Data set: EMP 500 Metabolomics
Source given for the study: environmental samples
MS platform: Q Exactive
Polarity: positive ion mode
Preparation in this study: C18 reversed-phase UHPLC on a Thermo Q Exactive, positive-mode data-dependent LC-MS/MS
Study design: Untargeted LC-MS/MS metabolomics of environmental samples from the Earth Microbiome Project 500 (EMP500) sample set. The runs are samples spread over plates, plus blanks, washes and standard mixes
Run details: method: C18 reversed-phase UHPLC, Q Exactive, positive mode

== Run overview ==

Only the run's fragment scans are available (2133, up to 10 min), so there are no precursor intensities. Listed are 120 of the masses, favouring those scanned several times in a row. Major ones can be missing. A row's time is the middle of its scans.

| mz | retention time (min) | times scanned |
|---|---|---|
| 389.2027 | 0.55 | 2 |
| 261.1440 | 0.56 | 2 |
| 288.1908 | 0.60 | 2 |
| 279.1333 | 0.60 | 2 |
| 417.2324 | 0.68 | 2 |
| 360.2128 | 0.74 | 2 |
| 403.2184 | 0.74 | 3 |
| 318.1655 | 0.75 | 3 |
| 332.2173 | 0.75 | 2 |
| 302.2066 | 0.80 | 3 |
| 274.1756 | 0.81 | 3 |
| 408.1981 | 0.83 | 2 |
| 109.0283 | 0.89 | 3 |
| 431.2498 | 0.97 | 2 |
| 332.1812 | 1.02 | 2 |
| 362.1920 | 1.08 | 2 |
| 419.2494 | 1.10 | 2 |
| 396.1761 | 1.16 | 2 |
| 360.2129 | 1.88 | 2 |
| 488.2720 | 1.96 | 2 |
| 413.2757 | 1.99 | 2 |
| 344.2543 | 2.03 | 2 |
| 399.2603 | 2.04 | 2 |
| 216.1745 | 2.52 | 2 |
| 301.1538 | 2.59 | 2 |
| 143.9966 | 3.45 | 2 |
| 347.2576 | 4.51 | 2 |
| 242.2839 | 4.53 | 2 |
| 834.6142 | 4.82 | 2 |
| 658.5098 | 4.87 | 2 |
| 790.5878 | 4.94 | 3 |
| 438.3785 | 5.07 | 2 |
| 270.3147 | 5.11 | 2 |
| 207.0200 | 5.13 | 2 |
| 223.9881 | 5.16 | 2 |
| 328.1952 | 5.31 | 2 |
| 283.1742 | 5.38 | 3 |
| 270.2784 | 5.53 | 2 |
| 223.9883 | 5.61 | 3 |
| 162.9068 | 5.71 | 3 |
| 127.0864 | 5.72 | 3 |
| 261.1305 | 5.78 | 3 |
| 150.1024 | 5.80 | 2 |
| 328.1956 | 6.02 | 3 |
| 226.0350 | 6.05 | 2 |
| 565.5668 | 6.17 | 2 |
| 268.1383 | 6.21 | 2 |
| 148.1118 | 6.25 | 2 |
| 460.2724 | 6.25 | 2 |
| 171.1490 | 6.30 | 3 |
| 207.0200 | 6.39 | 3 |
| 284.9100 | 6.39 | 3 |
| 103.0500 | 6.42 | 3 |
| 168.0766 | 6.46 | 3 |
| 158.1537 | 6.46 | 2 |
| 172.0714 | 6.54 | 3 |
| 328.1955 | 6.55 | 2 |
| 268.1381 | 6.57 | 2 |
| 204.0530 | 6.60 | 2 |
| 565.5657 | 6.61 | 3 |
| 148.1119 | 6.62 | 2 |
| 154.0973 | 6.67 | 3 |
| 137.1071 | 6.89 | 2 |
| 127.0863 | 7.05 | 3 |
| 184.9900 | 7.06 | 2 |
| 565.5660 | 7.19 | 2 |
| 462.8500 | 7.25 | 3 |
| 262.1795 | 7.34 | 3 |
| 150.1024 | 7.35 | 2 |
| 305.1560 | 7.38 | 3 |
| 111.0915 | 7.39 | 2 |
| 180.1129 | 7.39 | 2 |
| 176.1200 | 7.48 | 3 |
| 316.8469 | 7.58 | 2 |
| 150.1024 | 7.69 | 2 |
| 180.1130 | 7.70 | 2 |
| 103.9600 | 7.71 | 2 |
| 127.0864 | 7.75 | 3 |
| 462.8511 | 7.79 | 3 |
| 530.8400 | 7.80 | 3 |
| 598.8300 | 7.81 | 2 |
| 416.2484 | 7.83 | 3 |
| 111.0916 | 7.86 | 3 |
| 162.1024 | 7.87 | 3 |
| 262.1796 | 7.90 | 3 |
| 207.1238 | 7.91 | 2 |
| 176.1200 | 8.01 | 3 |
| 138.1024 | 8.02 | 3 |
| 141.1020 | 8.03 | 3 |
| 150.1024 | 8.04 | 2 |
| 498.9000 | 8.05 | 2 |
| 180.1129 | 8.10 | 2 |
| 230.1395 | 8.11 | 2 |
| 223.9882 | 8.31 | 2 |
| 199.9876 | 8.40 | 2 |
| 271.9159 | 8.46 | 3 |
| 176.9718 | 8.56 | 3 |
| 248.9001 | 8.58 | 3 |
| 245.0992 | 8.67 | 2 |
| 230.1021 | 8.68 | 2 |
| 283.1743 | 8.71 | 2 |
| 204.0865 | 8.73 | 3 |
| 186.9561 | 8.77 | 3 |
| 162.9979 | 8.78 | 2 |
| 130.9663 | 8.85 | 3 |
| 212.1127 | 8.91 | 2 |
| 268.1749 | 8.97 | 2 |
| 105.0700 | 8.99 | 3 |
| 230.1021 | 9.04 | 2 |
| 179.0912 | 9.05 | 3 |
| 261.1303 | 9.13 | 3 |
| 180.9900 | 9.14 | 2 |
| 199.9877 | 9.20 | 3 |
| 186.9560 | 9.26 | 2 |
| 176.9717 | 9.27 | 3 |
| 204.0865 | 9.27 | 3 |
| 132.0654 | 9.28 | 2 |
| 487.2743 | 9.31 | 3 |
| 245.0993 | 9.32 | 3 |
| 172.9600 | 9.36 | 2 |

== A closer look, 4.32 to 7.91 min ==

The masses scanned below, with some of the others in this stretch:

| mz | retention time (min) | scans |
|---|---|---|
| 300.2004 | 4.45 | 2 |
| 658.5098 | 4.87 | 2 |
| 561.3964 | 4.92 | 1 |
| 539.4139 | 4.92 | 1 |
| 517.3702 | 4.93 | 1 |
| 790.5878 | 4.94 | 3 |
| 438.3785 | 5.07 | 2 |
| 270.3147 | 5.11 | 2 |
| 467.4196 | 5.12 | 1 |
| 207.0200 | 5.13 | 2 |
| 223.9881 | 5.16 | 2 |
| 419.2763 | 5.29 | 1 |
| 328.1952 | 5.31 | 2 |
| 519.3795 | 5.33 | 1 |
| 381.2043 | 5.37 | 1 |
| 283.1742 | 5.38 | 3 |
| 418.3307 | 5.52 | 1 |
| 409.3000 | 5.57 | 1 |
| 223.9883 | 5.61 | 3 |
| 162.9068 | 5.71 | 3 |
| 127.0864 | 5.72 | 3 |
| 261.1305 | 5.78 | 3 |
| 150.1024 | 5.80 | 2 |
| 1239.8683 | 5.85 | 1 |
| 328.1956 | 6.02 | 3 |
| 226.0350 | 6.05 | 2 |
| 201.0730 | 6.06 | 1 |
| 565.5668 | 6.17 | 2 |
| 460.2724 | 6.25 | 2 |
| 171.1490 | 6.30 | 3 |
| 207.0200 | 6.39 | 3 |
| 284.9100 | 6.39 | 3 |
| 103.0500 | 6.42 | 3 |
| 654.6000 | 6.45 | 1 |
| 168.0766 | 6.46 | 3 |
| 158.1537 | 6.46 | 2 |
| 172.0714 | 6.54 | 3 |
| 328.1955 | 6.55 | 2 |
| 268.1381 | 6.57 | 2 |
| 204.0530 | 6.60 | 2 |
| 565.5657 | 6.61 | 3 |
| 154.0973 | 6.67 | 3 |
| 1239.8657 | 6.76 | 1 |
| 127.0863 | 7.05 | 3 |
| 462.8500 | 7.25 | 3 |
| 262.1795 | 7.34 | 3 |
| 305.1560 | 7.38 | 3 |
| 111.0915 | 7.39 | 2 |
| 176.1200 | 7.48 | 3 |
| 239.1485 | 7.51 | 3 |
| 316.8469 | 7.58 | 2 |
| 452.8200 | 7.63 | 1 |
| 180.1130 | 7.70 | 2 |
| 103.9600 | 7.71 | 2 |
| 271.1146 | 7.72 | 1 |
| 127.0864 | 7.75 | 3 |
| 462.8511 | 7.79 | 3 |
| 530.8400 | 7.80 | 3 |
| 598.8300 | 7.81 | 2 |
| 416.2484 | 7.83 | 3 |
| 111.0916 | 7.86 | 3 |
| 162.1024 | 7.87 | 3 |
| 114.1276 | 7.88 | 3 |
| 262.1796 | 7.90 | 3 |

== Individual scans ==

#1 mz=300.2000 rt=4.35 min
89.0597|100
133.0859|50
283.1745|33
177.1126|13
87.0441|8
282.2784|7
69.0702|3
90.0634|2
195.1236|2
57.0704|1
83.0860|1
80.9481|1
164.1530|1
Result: Best structure, with high confidence: Hexaethylene glycol, OCCOCCOCCOCCOCCOCCO (C12H26O7, [M+NH4]+). Confidence 0.94. Class: Organooxygen compounds.
Fragment ions:
- 87.0441: C4H7O2+
- 89.0597: C4H9O2+
- 133.0859: C6H13O3+
- 283.1745: C12H27O7+ loss of NH3
Structure candidates for C12H26O7 [M+NH4]+, most likely first:
- Hexaethylene glycol, OCCOCCOCCOCCOCCOCCO 94%
- not listed 6%

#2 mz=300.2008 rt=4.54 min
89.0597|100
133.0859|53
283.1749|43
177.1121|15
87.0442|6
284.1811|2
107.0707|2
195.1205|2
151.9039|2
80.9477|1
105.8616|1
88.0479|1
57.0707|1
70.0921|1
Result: Best structure, with high confidence: Hexaethylene glycol, OCCOCCOCCOCCOCCOCCO (C12H26O7, [M+NH4]+). Confidence 0.94. Class: Organooxygen compounds.
Fragment ions:
- 87.0442: C4H7O2+
- 89.0597: C4H9O2+
- 133.0859: C6H13O3+
- 283.1749: C12H27O7+ loss of NH3
Structure candidates for C12H26O7 [M+NH4]+, most likely first:
- Hexaethylene glycol, OCCOCCOCCOCCOCCOCCO 94%
- not listed 6%

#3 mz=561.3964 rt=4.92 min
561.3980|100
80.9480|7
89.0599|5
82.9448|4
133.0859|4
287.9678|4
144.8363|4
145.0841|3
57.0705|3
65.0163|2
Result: Tentative composition C28H58NaO9+.

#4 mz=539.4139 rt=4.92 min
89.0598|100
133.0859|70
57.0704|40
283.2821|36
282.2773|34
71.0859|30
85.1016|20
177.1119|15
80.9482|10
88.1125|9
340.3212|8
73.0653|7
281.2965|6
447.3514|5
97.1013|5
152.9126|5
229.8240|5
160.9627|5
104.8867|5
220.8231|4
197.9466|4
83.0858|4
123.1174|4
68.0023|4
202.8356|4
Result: [M+H]+ of C28H58O9; a weak lead is Octaethylene glycol monododecyl ether, CCCCCCCCCCCCOCCOCCOCCOCCOCCOCCOCCOCCO or something close to it. Confidence 0.68. Class: Organooxygen compounds.
Fragment ions:
- 57.0704: C4H9+
- 71.0859: C5H11+
- 73.0653: C4H9O+
- 83.0858: C6H11+
- 85.1016: C6H13+
- 89.0598: C4H9O2+
- 97.1013: C7H13+
- 123.1174: C9H15+
- 133.0859: C6H13O3+
- 177.1119: C8H17O4+

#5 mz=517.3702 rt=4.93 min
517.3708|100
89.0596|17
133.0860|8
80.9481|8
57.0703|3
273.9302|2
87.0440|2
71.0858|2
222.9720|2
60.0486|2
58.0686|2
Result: [M+Na]+ of C26H54O8; probably Dodecylheptaglycol, CCCCCCCCCCCCOCCOCCOCCOCCOCCOCCOCCO or a near isomer. Confidence 0.70.
Fragment ions:
- 57.0703: C4H9+
- 71.0858: C5H11+
- 87.0440: C4H7O2+
- 89.0596: C4H9O2+
- 133.0860: C6H13O3+
- 517.3708: C26H54NaO8+ (precursor)

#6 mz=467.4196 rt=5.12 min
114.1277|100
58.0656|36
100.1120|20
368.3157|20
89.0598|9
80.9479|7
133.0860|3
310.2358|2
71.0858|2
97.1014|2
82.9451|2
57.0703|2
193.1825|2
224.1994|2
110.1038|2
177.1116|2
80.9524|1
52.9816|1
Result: Candidate ion formulas, none certain: C28H55N2O3+, score 0.89. If right, neutral C28H54N2O3, [M+H]+. If C28H55N2O3+: fragments: 368.3157 C22H42NO3+, 114.1277 C7H16N+, 100.1120 C6H14N+, 58.0656 C3H8N+. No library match.

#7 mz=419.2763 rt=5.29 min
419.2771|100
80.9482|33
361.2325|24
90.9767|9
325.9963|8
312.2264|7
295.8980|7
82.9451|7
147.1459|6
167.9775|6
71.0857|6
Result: The ion is C23H40NaO5+. This scan alone may not settle the call.

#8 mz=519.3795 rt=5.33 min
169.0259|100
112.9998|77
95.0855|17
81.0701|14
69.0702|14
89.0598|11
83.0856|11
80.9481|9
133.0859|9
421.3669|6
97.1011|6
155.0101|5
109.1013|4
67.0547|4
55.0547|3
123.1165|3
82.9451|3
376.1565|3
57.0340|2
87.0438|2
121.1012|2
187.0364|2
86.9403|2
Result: Candidate ion formulas, none certain: C28H56O6P+, score 0.58. If right, neutral C28H55O6P, [M+H]+. If C28H56O6P+: fragments: 421.3669 C27H49O3+, 169.0259 C4H10O5P+, 155.0101 C3H8O5P+, 112.9998 CH6O4P+, 109.1013 C8H13+, 97.1011 C7H13+, 95.0855 C7H11+, 83.0856 C6H11+, 81.0701 C6H9+, 69.0702 C5H9+, 67.0547 C5H7+. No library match.

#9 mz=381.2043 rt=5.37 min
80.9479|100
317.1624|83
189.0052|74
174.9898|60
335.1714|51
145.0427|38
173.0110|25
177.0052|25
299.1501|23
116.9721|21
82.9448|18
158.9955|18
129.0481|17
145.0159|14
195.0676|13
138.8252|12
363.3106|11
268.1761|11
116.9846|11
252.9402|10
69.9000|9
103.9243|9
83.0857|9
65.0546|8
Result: Tentative composition C22H30NaO4+. This ion alone may not settle the call. Some main peaks are unassigned, so the spectrum may be mixed.

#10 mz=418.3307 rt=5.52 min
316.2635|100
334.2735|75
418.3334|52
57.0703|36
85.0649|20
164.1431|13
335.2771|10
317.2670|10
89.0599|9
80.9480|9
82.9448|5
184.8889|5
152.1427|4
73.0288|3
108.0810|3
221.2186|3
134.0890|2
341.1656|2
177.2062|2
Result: Ion C26H44NO3+, likely [M+H]+ of C26H43NO3; structure open. Confidence 0.74.
Fragment ions:
- 57.0703: C4H9+
- 85.0649: C5H9O+
- 152.1427: C10H18N+
- 164.1431: C11H18N+
- 316.2635: C21H34NO+ loss of C5H10O2
- 334.2735: C21H36NO2+ loss of C5H8O
- 418.3334: C26H44NO3+ (precursor)

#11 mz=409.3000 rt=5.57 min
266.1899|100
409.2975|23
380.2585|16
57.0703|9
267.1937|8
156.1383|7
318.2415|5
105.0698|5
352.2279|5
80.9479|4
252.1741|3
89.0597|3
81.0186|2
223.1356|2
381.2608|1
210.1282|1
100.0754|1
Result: Fragments with one fitting formula: 156.1383 C9H18NO+, 57.0703 C4H9+. No confident formula. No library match.

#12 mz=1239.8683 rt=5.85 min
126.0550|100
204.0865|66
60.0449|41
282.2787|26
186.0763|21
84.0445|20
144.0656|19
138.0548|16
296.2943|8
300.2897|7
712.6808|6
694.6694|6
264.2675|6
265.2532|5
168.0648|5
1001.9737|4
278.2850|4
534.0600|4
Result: Tentative composition C78H120NaO10+. This ion alone may not settle the call. Some main peaks are unassigned, so the spectrum may be mixed.

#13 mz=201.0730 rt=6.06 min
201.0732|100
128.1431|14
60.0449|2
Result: Tentative composition C8H10N4NaO+. This ion alone may not settle the call.

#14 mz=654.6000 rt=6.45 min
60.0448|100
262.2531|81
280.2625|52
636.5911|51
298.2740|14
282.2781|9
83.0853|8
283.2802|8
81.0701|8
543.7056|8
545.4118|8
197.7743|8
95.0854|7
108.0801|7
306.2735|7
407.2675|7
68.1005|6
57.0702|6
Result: Tentatively the lipid Cer 40:1;O4 (C40H79NO5, [M+H]+). Confidence 0.85.
Fragment ions:
- 57.0702: C4H9+
- 60.0448: C2H6NO+
- 81.0701: C6H9+
- 83.0853: C6H11+
- 95.0854: C7H11+
- 108.0801: C7H10N+
- 262.2531: C18H32N+
- 280.2625: C18H34NO+
- 282.2781: C18H36NO+
- 298.2740: C18H36NO2+
- 636.5911: C40H78NO4+ loss of H2O

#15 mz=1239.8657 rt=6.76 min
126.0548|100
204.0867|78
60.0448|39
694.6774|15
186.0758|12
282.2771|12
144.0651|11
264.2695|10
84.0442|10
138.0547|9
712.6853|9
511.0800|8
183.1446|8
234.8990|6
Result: Fragments with one fitting formula: 144.0651 C6H10NO3+, 84.0442 C4H6NO+, 60.0448 C2H6NO+. No confident formula. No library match.

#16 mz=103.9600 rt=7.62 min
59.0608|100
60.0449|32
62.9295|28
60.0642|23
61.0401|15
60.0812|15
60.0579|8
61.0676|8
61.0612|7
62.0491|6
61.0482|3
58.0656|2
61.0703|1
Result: No confident formula. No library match.

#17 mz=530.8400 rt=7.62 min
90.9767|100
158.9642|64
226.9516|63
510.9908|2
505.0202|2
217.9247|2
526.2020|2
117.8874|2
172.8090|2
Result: Likely salt cluster ion: C5H9O12Cl2Na7K+. Confidence 0.85.

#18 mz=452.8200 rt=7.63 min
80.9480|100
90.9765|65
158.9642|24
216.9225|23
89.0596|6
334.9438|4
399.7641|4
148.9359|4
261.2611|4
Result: Reads as inorganic or metal-containing ion. Confidence 0.80.

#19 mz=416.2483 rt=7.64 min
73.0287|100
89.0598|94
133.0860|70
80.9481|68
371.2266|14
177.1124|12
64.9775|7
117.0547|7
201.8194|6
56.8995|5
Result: Ion C17H38NO10+, likely [M+NH4]+ of C17H34O10; structure open. Confidence 0.88. Class: Carboxylic acids and derivatives.
Fragment ions:
- 73.0287: C3H5O2+
- 89.0598: C4H9O2+
- 117.0547: C5H9O3+
- 133.0860: C6H13O3+
- 177.1124: C8H17O4+
- 371.2266: C16H35O9+ loss of CH3NO
Structure candidates for C17H34O10 [M+NH4]+, most likely first:
- O=COCCOCCOCCOCCOCCOCCOCCOCCO (in silico) 21%
- not listed 79%

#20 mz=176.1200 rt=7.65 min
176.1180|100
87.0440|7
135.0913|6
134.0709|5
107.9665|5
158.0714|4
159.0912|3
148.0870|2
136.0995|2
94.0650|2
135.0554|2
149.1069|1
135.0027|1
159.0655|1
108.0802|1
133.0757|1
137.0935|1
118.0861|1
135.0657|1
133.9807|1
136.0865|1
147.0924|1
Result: Tentative composition C10H14N3+. Confidence 0.84.
Fragment ions:
- 94.0650: C6H8N+ loss of C4H6N2
- 108.0802: C7H10N+ loss of C3H4N2
- 133.0757: C8H9N2+ loss of C2H5N
- 134.0709: C7H8N3+ loss of C3H6
- 135.0913: C8H11N2+ loss of C2H3N
- 136.0865: C7H10N3+ loss of C3H4
- 136.0995: C8H12N2+•
- 147.0924: C9H11N2+ loss of CH3N
- 148.0870: C8H10N3+ loss of C2H4
- 149.1069: C9H13N2+ loss of HCN
- 159.0912: C10H11N2+ loss of NH3
- 176.1180: C10H14N3+ (precursor)

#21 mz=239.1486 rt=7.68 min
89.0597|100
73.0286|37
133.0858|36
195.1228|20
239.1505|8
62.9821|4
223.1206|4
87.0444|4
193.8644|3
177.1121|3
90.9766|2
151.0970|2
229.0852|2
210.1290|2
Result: [M+H]+ of C10H22O6, probably pentaethylene glycol, OCCOCCOCCOCCOCCO. Confidence 0.88. Class: Organooxygen compounds.
Fragment ions:
- 73.0286: C3H5O2+
- 89.0597: C4H9O2+ loss of C6H14O4
- 133.0858: C6H13O3+ loss of C4H10O3
- 195.1228: C8H19O5+ loss of C2H4O
- 239.1505: C10H23O6+ (precursor)
Structure candidates for C10H22O6 [M+H]+, most likely first:
- pentaethylene glycol, OCCOCCOCCOCCOCCO 88%
- not listed 12%

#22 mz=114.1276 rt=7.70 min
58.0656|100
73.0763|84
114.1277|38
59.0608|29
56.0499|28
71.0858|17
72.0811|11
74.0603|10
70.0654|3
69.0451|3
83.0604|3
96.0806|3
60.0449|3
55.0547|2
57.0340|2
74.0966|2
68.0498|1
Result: Ion C7H16N+, likely [M+H]+ of C7H15N; structure open. Confidence 0.75.
Fragment ions:
- 56.0499: C3H6N+ loss of C4H10
- 58.0656: C3H8N+ loss of C4H8
- 71.0858: C5H11+ loss of C2H5N
- 72.0811: C4H10N+ loss of C3H6
- 114.1277: C7H16N+ (precursor)
Structure candidates for C7H15N [M+H]+, most likely first:
- N-ethenyl-3-methylbutan-1-amine, C=CNCCC(C)C 6%
- 1-(3-methylbutyl)aziridine, CC(C)CCN1CC1 5%
- not listed 89%

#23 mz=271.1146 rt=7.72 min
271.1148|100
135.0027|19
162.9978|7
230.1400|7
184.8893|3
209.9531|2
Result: Reads as inorganic or metal-containing ion. This scan alone may not settle the call. Confidence 0.78.

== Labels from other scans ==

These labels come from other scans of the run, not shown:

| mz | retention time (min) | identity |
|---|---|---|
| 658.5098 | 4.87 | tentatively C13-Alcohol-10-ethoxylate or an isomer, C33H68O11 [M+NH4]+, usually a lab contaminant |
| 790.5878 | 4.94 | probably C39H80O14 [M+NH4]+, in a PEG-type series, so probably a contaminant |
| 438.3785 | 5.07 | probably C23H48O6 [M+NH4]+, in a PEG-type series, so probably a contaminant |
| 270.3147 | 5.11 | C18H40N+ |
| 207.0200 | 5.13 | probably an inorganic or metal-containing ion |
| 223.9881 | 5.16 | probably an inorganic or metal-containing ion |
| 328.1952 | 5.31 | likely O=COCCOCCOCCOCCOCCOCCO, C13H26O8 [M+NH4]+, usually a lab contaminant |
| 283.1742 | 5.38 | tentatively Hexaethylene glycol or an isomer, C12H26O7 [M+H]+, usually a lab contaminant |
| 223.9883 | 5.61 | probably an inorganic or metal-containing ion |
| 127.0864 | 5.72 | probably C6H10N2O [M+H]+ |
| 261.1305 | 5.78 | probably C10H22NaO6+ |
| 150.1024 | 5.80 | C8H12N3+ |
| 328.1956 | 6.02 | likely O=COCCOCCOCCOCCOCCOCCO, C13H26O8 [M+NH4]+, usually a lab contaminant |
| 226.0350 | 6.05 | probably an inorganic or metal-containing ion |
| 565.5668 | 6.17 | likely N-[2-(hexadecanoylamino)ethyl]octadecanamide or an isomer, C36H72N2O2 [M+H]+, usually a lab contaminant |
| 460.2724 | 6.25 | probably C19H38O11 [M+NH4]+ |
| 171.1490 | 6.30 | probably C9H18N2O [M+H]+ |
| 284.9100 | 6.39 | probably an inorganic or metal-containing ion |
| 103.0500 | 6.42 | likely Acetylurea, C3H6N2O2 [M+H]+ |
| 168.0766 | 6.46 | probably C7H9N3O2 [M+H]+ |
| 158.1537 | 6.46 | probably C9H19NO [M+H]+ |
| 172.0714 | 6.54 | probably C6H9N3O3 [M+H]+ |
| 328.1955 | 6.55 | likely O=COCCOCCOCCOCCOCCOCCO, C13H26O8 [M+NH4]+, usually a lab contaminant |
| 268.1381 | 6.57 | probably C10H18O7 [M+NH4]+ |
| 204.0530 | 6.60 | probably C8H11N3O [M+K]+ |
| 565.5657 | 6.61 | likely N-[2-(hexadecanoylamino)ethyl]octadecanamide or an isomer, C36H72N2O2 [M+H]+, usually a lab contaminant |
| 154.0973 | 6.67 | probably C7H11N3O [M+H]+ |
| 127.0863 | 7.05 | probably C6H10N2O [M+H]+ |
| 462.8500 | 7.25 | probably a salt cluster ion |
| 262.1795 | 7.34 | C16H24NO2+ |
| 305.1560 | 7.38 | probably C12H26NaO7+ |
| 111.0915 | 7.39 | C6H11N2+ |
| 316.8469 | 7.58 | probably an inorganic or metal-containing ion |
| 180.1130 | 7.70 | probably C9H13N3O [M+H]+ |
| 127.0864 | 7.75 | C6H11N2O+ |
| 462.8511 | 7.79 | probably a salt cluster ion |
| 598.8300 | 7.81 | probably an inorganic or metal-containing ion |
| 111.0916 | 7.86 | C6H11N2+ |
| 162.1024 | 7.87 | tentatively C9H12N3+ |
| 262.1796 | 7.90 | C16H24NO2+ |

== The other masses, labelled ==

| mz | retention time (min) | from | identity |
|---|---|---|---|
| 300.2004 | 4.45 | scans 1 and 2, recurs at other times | Hexaethylene glycol, C12H26O7 [M+NH4]+, usually a lab contaminant (perhaps background, or a peak's tail) |
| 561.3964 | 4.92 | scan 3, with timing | probably [M+Na]+ of the molecule that gives 539.4139 (tentatively Octaethylene glycol monododecyl ether or an isomer), usually a lab contaminant |
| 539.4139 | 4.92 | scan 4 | tentatively Octaethylene glycol monododecyl ether or an isomer, C28H58O9 [M+H]+, usually a lab contaminant |
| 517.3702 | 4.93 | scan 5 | likely Dodecylheptaglycol or an isomer, C26H54O8 [M+Na]+, usually a lab contaminant |
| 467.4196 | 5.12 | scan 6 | unassigned |
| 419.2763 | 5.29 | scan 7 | probably C23H40NaO5+ |
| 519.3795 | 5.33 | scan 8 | unassigned |
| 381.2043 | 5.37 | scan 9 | tentatively C22H30NaO4+ (the spectrum may be mixed) |
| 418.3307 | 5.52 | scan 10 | probably C26H43NO3 [M+H]+ |
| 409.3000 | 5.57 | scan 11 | unassigned |
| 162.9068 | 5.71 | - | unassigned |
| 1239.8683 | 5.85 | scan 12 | tentatively C78H120NaO10+ (the spectrum may be mixed) |
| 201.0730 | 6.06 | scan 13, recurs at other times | tentatively C8H10N4NaO+ (perhaps background, or a peak's tail) |
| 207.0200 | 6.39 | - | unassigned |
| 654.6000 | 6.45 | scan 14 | tentatively Cer 40:1;O4, C40H79NO5 [M+H]+ |
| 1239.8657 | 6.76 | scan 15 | unassigned |
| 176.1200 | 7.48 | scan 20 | tentatively C10H14N3+ |
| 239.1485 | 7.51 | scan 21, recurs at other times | likely pentaethylene glycol, C10H22O6 [M+H]+, usually a lab contaminant (perhaps background, or a peak's tail) |
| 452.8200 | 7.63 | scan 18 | probably an inorganic or metal-containing ion |
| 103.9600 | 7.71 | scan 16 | unassigned |
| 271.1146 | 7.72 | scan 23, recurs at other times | probably an inorganic or metal-containing ion (perhaps background, or a peak's tail) |
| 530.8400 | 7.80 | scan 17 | probably a salt cluster ion |
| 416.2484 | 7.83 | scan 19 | probably C17H34O10 [M+NH4]+ |
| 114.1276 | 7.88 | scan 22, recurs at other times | probably C7H15N [M+H]+ (perhaps background, or a peak's tail) |

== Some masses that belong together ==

- At 4.92 min, 2 masses probably come from one molecule, tentatively Octaethylene glycol monododecyl ether or an isomer (C28H58O9), usually a lab contaminant: 539.4139 [M+H]+ and 561.3964 [M+Na]+.